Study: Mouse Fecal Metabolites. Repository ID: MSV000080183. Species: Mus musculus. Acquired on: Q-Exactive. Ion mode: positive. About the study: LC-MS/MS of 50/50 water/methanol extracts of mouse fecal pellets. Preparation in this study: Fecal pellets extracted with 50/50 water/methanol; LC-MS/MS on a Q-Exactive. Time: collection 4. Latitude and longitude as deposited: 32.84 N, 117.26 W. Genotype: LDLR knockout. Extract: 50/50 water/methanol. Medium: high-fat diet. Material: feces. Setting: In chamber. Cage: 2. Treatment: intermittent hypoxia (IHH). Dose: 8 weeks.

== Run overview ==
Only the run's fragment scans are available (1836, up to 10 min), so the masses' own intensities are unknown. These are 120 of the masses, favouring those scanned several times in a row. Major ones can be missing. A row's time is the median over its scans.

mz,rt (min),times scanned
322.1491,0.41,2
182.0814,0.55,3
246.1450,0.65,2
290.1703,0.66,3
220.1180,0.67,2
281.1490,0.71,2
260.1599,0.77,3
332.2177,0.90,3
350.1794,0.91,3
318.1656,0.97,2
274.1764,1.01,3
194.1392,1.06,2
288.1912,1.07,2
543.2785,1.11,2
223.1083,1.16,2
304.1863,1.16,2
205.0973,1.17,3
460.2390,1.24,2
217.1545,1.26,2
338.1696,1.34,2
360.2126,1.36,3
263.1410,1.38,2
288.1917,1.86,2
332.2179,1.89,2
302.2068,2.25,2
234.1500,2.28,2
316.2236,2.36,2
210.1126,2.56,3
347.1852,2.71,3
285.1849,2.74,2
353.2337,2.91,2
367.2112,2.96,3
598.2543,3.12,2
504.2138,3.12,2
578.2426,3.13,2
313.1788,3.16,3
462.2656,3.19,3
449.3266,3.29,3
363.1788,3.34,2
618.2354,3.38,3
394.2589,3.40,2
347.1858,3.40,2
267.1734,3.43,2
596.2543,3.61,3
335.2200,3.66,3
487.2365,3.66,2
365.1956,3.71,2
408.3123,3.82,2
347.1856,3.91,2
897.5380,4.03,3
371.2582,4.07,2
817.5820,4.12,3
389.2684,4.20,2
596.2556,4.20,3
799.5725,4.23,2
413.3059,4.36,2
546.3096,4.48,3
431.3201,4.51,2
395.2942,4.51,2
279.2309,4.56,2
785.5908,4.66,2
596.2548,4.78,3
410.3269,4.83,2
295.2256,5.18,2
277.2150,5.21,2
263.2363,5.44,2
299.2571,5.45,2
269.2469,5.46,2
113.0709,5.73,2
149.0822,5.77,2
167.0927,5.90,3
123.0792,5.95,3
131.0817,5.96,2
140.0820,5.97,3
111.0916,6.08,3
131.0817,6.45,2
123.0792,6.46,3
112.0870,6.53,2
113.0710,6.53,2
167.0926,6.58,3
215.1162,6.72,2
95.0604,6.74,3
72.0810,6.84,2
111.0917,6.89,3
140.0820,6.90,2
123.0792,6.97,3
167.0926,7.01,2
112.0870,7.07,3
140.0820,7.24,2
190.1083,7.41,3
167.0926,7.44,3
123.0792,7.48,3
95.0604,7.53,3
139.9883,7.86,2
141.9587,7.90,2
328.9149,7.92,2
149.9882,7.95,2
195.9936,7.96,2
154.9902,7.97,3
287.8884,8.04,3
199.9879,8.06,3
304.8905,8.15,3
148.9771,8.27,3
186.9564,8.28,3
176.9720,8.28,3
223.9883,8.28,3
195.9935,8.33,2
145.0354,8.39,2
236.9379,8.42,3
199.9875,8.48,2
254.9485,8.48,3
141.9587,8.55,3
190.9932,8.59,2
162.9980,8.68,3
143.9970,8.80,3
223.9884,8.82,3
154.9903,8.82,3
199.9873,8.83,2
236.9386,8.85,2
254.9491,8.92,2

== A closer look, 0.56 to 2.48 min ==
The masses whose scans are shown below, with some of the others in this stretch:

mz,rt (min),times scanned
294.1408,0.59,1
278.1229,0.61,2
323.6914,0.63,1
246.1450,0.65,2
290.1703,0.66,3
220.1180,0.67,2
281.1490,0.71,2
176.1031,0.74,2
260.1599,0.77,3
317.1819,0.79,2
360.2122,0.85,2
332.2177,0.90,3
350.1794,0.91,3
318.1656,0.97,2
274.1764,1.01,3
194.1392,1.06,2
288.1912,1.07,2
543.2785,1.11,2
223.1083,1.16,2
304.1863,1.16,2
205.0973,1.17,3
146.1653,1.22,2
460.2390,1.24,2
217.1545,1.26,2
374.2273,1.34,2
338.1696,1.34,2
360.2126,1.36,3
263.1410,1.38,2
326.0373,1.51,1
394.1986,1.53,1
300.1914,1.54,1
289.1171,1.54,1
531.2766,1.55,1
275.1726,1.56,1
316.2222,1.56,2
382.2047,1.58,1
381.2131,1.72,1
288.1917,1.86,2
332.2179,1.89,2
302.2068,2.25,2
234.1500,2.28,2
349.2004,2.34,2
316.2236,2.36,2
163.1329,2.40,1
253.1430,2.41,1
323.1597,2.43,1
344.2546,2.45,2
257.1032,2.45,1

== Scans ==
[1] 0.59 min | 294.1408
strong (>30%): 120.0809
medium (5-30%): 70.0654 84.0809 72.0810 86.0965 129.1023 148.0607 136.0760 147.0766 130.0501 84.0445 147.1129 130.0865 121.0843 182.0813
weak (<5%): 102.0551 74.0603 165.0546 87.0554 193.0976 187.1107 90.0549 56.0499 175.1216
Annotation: Small ions: 130.0501 C5H8NO3+, 120.0809 C8H10N+, 86.0965 C5H12N+, 84.0809 C5H10N+, 84.0445 C4H6NO+, 72.0810 C4H10N+, 70.0654 C4H8N+. Possible markers: 120.0809 (phenylalanine immonium), 84.0809 (lysine or pipecolate immonium), 70.0654 (proline immonium).

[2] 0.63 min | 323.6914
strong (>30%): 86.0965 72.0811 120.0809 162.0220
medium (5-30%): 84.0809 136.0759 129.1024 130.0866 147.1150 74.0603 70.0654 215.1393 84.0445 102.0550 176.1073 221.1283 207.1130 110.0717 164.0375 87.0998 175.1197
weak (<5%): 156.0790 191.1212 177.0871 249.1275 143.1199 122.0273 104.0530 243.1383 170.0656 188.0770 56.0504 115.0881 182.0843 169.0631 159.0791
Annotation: Small ions: 120.0809 C8H10N+, 102.0550 C4H8NO2+, 86.0965 C5H12N+, 84.0809 C5H10N+, 84.0445 C4H6NO+, 74.0603 C3H8NO+, 72.0811 C4H10N+, 70.0654 C4H8N+. Possible markers: 120.0809 (phenylalanine immonium), 86.0965 (leucine or isoleucine immonium), 84.0809 (lysine or pipecolate immonium).

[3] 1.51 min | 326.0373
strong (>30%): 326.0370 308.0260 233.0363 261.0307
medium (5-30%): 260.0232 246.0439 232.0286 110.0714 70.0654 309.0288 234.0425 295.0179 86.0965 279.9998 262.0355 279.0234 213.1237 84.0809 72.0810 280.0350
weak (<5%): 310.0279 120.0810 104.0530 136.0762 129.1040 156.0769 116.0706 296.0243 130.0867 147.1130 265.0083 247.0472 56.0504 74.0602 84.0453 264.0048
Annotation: [M+H]+ of C11H11N5O3S2, probably Urothion, CSc1c(C(O)CO)sc2nc3nc(N)[nH]c(=O)c3nc12. Class: Pteridines and derivatives.
Possible structures for C11H11N5O3S2 [M+H]+ (probability):
- 77% Urothion, CSc1c(C(O)CO)sc2nc3nc(N)[nH]c(=O)c3nc12
- 23% something else
Assigned peaks:
- 326.0370 C11H12N5O3S2+ (precursor)
- 308.0260 C11H10N5O2S2+ loss of H2O
- 295.0179 C10H9N5O2S2+•
- 279.0234 C10H9N5OS2+•
- 261.0307 C10H7N5O2S+•
- 260.0232 C10H6N5O2S+
- 246.0439 C10H8N5OS+ loss of CH4O2S
- 232.0286 C9H6N5OS+ loss of C2H6O2S
- 136.0762 C8H10NO+ loss of C3H2N4O2S2
- 120.0810 C8H10N+
- 110.0714 C5H8N3+
- 70.0654 C4H8N+

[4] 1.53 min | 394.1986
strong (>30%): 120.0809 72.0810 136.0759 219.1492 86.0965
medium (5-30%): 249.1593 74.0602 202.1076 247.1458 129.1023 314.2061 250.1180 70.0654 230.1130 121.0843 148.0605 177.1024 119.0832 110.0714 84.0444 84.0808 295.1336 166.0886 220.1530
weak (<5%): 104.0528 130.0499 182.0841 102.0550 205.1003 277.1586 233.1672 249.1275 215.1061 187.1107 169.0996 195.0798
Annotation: Tentatively Val-Phe-Glu, CC(C)C(N)C(=O)NC(Cc1ccccc1)C(=O)NC(CCC(=O)O)C(=O)O or a related isomer (C19H27N3O6, [M+H]+).
Assigned peaks:
- 250.1180 C12H16N3O3+ loss of C7H12O3
- 249.1593 C14H21N2O2+ loss of C5H7NO4
- 247.1458 C14H19N2O2+ loss of C5H9NO4
- 230.1130 C9H16N3O4+ loss of C10H12O2
- 219.1492 C13H19N2O+ loss of C6H9NO5
- 205.1003 C16H13+
- 202.1076 C9H16NO4+ loss of C10H12N2O2
- 177.1024 C10H13N2O+
- 148.0605 C5H10NO4+
- 136.0759 C8H10NO+
- 130.0499 C5H8NO3+
- 129.1023 C6H13N2O+
- 120.0809 C8H10N+
- 110.0714 C5H8N3+
- 102.0550 C4H8NO2+
- 86.0965 C5H12N+
- 84.0808 C5H10N+
- 84.0444 C4H6NO+
- 74.0602 C3H8NO+
- 72.0810 C4H10N+
- 70.0654 C4H8N+

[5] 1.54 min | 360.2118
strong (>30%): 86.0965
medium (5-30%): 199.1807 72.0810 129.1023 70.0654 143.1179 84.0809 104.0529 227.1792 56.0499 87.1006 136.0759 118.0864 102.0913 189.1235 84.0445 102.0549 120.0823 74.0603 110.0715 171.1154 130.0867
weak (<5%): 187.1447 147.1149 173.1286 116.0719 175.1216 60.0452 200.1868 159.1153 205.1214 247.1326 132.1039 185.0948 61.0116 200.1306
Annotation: Ion C16H30N3O6+, likely [M+H]+ of C16H29N3O6; structure open. A better scan would help confirm this.
Assigned peaks:
- 199.1807 C11H23N2O+ loss of C5H7NO5
- 189.1235 C8H17N2O3+ loss of C8H13NO3
- 187.1447 C9H19N2O2+ loss of C7H11NO4
- 173.1286 C8H17N2O2+ loss of C8H13NO4
- 143.1179 C7H15N2O+
- 136.0759 C8H10NO+
- 130.0867 C6H12NO2+
- 129.1023 C6H13N2O+
- 118.0864 C5H12NO2+
- 110.0715 C5H8N3+
- 102.0913 C5H12NO+
- 102.0549 C4H8NO2+
- 86.0965 C5H12N+
- 84.0809 C5H10N+
- 84.0445 C4H6NO+
- 74.0603 C3H8NO+
- 72.0810 C4H10N+
- 70.0654 C4H8N+
- 56.0499 C3H6N+

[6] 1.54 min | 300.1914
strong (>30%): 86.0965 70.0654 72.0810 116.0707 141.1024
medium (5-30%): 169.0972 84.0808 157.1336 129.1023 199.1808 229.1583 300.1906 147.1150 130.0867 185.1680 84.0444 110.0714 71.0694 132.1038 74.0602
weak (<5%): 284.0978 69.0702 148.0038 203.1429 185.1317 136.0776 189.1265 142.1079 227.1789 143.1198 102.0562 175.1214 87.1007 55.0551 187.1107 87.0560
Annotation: Tentatively Ala-Pro-Ile, CCC(C)C(NC(=O)C1CCCN1C(=O)C(C)N)C(=O)O or a related isomer (C14H25N3O4, [M+H]+). Class: Carboxylic acids and derivatives.
Possible structures for C14H25N3O4 [M+H]+ (probability):
- 11% Ala-Pro-Ile, CCC(C)C(NC(=O)C1CCCN1C(=O)C(C)N)C(=O)O
- 5% Ala-Pro-Leu, CC(C)CC(NC(=O)C1CCCN1C(=O)C(C)N)C(=O)O
- 84% something else
Assigned peaks:
- 300.1906 C14H26N3O4+ (precursor)
- 229.1583 C14H19N3+•
- 199.1808 C11H23N2O+ loss of C3H3NO3
- 169.0972 C8H13N2O2+ loss of C6H13NO2
- 157.1336 C8H17N2O+ loss of C6H9NO3
- 141.1024 C7H13N2O+ loss of C7H13NO3
- 130.0867 C6H12NO2+ loss of C8H14N2O2
- 129.1023 C6H13N2O+ loss of C8H13NO3
- 116.0707 C5H10NO2+ loss of C9H16N2O2
- 110.0714 C5H8N3+ loss of C9H18O4
- 86.0965 C5H12N+
- 84.0808 C5H10N+
- 84.0444 C4H6NO+
- 74.0602 C3H8NO+
- 72.0810 C4H10N+
- 70.0654 C4H8N+
- 69.0702 C5H9+

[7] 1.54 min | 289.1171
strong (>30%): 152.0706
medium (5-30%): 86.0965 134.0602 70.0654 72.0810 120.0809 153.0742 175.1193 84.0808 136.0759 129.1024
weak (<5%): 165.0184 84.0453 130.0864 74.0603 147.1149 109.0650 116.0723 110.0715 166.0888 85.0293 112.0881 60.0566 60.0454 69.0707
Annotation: Small ions: 120.0809 C8H10N+, 86.0965 C5H12N+, 84.0808 C5H10N+, 72.0810 C4H10N+, 70.0654 C4H8N+. Possible markers: 86.0965 (leucine or isoleucine immonium), 70.0654 (proline immonium). Candidate ion formulas, none certain: C15H17N2O4+ 0.17.

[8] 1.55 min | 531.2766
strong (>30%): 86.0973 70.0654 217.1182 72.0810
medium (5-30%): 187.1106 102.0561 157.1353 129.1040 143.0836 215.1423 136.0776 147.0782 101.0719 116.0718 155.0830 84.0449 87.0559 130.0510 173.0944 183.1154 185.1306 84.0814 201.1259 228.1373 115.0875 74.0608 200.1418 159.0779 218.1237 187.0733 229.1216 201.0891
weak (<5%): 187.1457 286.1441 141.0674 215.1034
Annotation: Small ions: 116.0718 C5H10NO2+, 115.0875 C5H11N2O+, 102.0561 C4H8NO2+, 101.0719 C4H9N2O+, 87.0559 C3H7N2O+, 86.0973 C5H12N+, 84.0814 C5H10N+, 84.0449 C4H6NO+, 74.0608 C3H8NO+, 72.0810 C4H10N+, 70.0654 C4H8N+. Possible markers: 86.0973 (leucine or isoleucine immonium), 70.0654 (proline immonium).

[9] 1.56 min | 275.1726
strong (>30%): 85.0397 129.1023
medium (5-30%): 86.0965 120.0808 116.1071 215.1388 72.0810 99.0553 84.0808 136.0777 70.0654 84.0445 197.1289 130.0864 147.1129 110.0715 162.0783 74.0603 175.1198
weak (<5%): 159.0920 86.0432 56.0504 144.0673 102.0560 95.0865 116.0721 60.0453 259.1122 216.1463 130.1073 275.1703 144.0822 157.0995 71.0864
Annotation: Small ions: 120.0808 C8H10N+, 99.0553 C4H7N2O+, 86.0965 C5H12N+, 85.0397 C3H5N2O+, 84.0808 C5H10N+, 84.0445 C4H6NO+, 74.0603 C3H8NO+, 72.0810 C4H10N+, 70.0654 C4H8N+. Possible markers: 120.0808 (phenylalanine immonium), 86.0965 (leucine or isoleucine immonium), 84.0808 (lysine or pipecolate immonium).

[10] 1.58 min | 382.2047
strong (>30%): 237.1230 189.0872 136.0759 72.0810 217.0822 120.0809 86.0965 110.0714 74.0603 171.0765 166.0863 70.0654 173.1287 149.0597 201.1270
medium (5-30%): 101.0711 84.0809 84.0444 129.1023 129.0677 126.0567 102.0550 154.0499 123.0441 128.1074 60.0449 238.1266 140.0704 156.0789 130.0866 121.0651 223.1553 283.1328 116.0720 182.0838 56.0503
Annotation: Small ions: 120.0809 C8H10N+, 102.0550 C4H8NO2+, 101.0711 C4H9N2O+, 86.0965 C5H12N+, 84.0809 C5H10N+, 84.0444 C4H6NO+, 74.0603 C3H8NO+, 72.0810 C4H10N+, 70.0654 C4H8N+, 60.0449 C2H6NO+, 56.0503 C3H6N+. Possible markers: 120.0809 (phenylalanine immonium), 86.0965 (leucine or isoleucine immonium), 84.0809 (lysine or pipecolate immonium).

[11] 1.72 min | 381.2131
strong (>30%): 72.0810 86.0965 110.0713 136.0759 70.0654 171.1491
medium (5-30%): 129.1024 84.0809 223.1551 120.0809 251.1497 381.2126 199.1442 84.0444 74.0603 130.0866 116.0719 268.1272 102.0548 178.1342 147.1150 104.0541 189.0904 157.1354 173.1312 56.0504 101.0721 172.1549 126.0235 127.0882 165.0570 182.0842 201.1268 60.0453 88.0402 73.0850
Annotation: Ion C16H30N4NaO5+, likely [M+Na]+ of C16H30N4O5; structure open.
Possible structures for C16H30N4O5 [M+Na]+ (probability):
- 14% Ile-Gln-Val, CCC(C)C(N)C(=O)NC(CCC(N)=O)C(=O)NC(C(=O)O)C(C)C
- 3% Leu-Gln-Val, CC(C)CC(N)C(=O)NC(CCC(N)=O)C(=O)NC(C(=O)O)C(C)C
- 83% something else
Assigned peaks:
- 381.2126 C16H30N4NaO5+ (precursor)
- 268.1272 C10H19N3NaO4+ loss of C6H11NO
- 201.1268 C14H17O+
- 199.1442 C10H19N2O2+ loss of C6H11N2NaO3
- 189.0904 C12H13O2+
- 178.1342 C10H16N3+
- 171.1491 C9H19N2O+
- 136.0759 C8H10NO+
- 130.0866 C6H12NO2+
- 129.1024 C6H13N2O+
- 120.0809 C8H10N+
- 110.0713 C5H8N3+
- 102.0548 C4H8NO2+
- 101.0721 C4H9N2O+
- 88.0402 C3H6NO2+
- 86.0965 C5H12N+
- 84.0809 C5H10N+
- 84.0444 C4H6NO+
- 74.0603 C3H8NO+
- 72.0810 C4H10N+
- 70.0654 C4H8N+
- 60.0453 C2H6NO+
- 56.0504 C3H6N+

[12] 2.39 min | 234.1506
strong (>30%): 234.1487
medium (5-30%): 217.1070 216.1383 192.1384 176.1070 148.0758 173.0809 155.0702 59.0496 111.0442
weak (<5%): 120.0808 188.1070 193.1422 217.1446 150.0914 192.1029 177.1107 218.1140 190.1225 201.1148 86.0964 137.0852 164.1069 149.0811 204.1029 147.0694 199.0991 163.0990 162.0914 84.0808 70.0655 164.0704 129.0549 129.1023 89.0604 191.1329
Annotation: The ion is C14H20NO2+.
Assigned peaks:
- 234.1487 C14H20NO2+ (precursor)
- 216.1383 C14H18NO+ loss of H2O
- 204.1029 C12H14NO2+ loss of C2H6
- 201.1148 C13H15NO+•
- 192.1384 C12H18NO+ loss of C2H2O
- 192.1029 C11H14NO2+ loss of C3H6
- 190.1225 C12H16NO+ loss of C2H4O
- 188.1070 C12H14NO+ loss of C2H6O
- 176.1070 C11H14NO+ loss of C3H6O
- 164.1069 C10H14NO+ loss of C4H6O
- 164.0704 C9H10NO2+ loss of C5H10
- 162.0914 C10H12NO+ loss of C4H8O
- 150.0914 C9H12NO+ loss of C5H8O
- 148.0758 C9H10NO+ loss of C5H10O
- 120.0808 C8H10N+ loss of C6H10O2
- 111.0442 C6H7O2+ loss of C8H13N
- 86.0964 C5H12N+ loss of C9H8O2
- 84.0808 C5H10N+ loss of C9H10O2
- 70.0655 C4H8N+ loss of C10H12O2
- 59.0496 C3H7O+ loss of C11H13NO

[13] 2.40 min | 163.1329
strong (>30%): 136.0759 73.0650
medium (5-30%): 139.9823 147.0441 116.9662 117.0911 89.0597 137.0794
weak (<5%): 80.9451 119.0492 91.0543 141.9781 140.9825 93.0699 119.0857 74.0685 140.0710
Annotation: The ion is C8H19O3+. Some main peaks are unassigned, so the spectrum may be mixed.

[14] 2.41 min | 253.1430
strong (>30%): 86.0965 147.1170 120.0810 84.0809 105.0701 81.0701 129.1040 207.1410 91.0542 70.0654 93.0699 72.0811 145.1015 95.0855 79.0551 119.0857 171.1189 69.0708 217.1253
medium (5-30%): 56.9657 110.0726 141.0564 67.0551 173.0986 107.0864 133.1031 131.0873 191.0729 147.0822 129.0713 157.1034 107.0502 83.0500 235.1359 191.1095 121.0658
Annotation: Neutral losses: C6H10O4 to 107.0864. Small ions: 147.1170 C11H15+, 145.1015 C11H13+, 121.0658 C8H9O+, 120.0810 C8H10N+, 119.0857 C9H11+, 107.0864 C8H11+, 107.0502 C7H7O+, 105.0701 C8H9+, 95.0855 C7H11+, 93.0699 C7H9+, 91.0542 C7H7+, 86.0965 C5H12N+, 84.0809 C5H10N+, 83.0500 C5H7O+, 81.0701 C6H9+, 79.0551 C6H7+, 72.0811 C4H10N+, 70.0654 C4H8N+, 69.0708 C5H9+, 67.0551 C5H7+. Possible markers: 120.0810 (phenylalanine immonium), 91.0542 (benzyl or tropylium), 86.0965 (leucine or isoleucine immonium). Candidate ion formulas, none certain: C15H17N4+ 0.33.

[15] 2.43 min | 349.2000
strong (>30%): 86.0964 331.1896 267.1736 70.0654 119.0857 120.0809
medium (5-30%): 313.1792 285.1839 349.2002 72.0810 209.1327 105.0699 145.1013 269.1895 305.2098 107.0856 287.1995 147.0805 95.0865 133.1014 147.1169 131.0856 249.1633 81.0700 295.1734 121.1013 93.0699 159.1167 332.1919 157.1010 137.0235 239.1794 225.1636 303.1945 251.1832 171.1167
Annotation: Neutral losses: H2O to 331.1896, 2 H2O to 313.1792, CO2 to 305.2098, CH2O2 + H2O to 285.1839. Small ions: 171.1167 C13H15+, 159.1167 C12H15+, 157.1010 C12H13+, 147.1169 C11H15+, 145.1013 C11H13+, 133.1014 C10H13+, 131.0856 C10H11+, 121.1013 C9H13+, 120.0809 C8H10N+, 119.0857 C9H11+, 107.0856 C8H11+, 105.0699 C8H9+, 95.0865 C7H11+, 93.0699 C7H9+, 86.0964 C5H12N+, 81.0700 C6H9+, 72.0810 C4H10N+, 70.0654 C4H8N+. Possible markers: 120.0809 (phenylalanine immonium), 86.0964 (leucine or isoleucine immonium), 70.0654 (proline immonium).

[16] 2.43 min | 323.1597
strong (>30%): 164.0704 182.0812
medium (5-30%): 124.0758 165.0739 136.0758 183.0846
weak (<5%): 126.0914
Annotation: Ion formula probably C16H23N2O5+.
Assigned peaks:
- 182.0812 C9H12NO3+ loss of C7H11NO2
- 164.0704 C9H10NO2+ loss of C7H13NO3
- 136.0758 C8H10NO+ loss of C8H13NO4
- 124.0758 C7H10NO+ loss of C9H13NO4

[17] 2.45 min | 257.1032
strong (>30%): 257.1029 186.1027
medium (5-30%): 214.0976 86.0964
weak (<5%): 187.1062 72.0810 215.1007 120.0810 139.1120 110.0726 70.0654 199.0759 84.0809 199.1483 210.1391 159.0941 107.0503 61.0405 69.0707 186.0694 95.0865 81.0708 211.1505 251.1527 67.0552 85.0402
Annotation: [M+H]+ of C13H12N4O2, probably Lumiflavin, Cc1cc2nc3c(O)nc(=O)nc-3n(C)c2cc1C. Class: Pteridines and derivatives.
Possible structures for C13H12N4O2 [M+H]+ (probability):
- 79% Lumiflavin, Cc1cc2nc3c(O)nc(=O)nc-3n(C)c2cc1C
- 21% something else
Assigned peaks:
- 257.1029 C13H13N4O2+ (precursor)
- 214.0976 C12H12N3O+ loss of HNCO
- 186.1027 C11H12N3+ loss of C2HNO2
- 120.0810 C8H10N+ loss of C5H3N3O2
- 70.0654 C4H8N+ loss of C9H5N3O2

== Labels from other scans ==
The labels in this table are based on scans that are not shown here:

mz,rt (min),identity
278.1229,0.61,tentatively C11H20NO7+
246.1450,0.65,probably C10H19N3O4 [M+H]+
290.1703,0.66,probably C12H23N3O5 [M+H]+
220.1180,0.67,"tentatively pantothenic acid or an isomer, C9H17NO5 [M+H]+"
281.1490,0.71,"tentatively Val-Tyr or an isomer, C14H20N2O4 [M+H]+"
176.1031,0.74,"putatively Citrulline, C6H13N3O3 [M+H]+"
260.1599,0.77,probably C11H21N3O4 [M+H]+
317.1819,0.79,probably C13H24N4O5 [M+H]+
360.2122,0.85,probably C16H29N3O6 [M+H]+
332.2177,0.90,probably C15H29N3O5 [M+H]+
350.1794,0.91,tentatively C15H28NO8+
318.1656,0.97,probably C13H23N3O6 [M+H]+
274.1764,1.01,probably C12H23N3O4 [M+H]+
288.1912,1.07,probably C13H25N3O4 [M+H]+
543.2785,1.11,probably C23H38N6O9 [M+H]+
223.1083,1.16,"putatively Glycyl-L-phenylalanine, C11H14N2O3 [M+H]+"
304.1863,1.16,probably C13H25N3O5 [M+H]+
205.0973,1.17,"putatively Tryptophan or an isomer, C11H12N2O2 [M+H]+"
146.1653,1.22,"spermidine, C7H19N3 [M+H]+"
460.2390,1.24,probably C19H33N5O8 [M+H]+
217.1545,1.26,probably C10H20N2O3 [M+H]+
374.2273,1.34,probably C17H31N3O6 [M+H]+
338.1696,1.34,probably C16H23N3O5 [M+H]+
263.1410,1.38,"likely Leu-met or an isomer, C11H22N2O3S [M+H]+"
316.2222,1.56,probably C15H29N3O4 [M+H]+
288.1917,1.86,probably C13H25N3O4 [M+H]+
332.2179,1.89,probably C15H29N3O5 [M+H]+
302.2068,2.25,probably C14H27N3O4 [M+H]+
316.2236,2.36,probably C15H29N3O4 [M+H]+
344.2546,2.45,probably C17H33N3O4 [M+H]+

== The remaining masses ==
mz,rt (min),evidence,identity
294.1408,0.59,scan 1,no label
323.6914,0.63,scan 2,no label
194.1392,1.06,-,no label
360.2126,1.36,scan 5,probably C16H29N3O6 [M+H]+
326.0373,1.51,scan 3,"likely Urothion, C11H11N5O3S2 [M+H]+"
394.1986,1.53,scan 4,"tentatively Val-Phe-Glu or an isomer, C19H27N3O6 [M+H]+"
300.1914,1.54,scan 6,"tentatively Ala-Pro-Ile or an isomer, C14H25N3O4 [M+H]+"
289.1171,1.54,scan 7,no label
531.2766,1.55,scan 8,no label
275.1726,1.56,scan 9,no label
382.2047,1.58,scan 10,no label
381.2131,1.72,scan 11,probably C16H30N4O5 [M+Na]+
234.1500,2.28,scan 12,C14H20NO2+
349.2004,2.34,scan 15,no label
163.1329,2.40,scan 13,probably C8H19O3+ (the spectrum may be mixed)
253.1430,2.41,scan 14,no label
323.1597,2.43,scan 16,tentatively C16H23N2O5+
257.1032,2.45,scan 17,"likely Lumiflavin, C13H12N4O2 [M+H]+"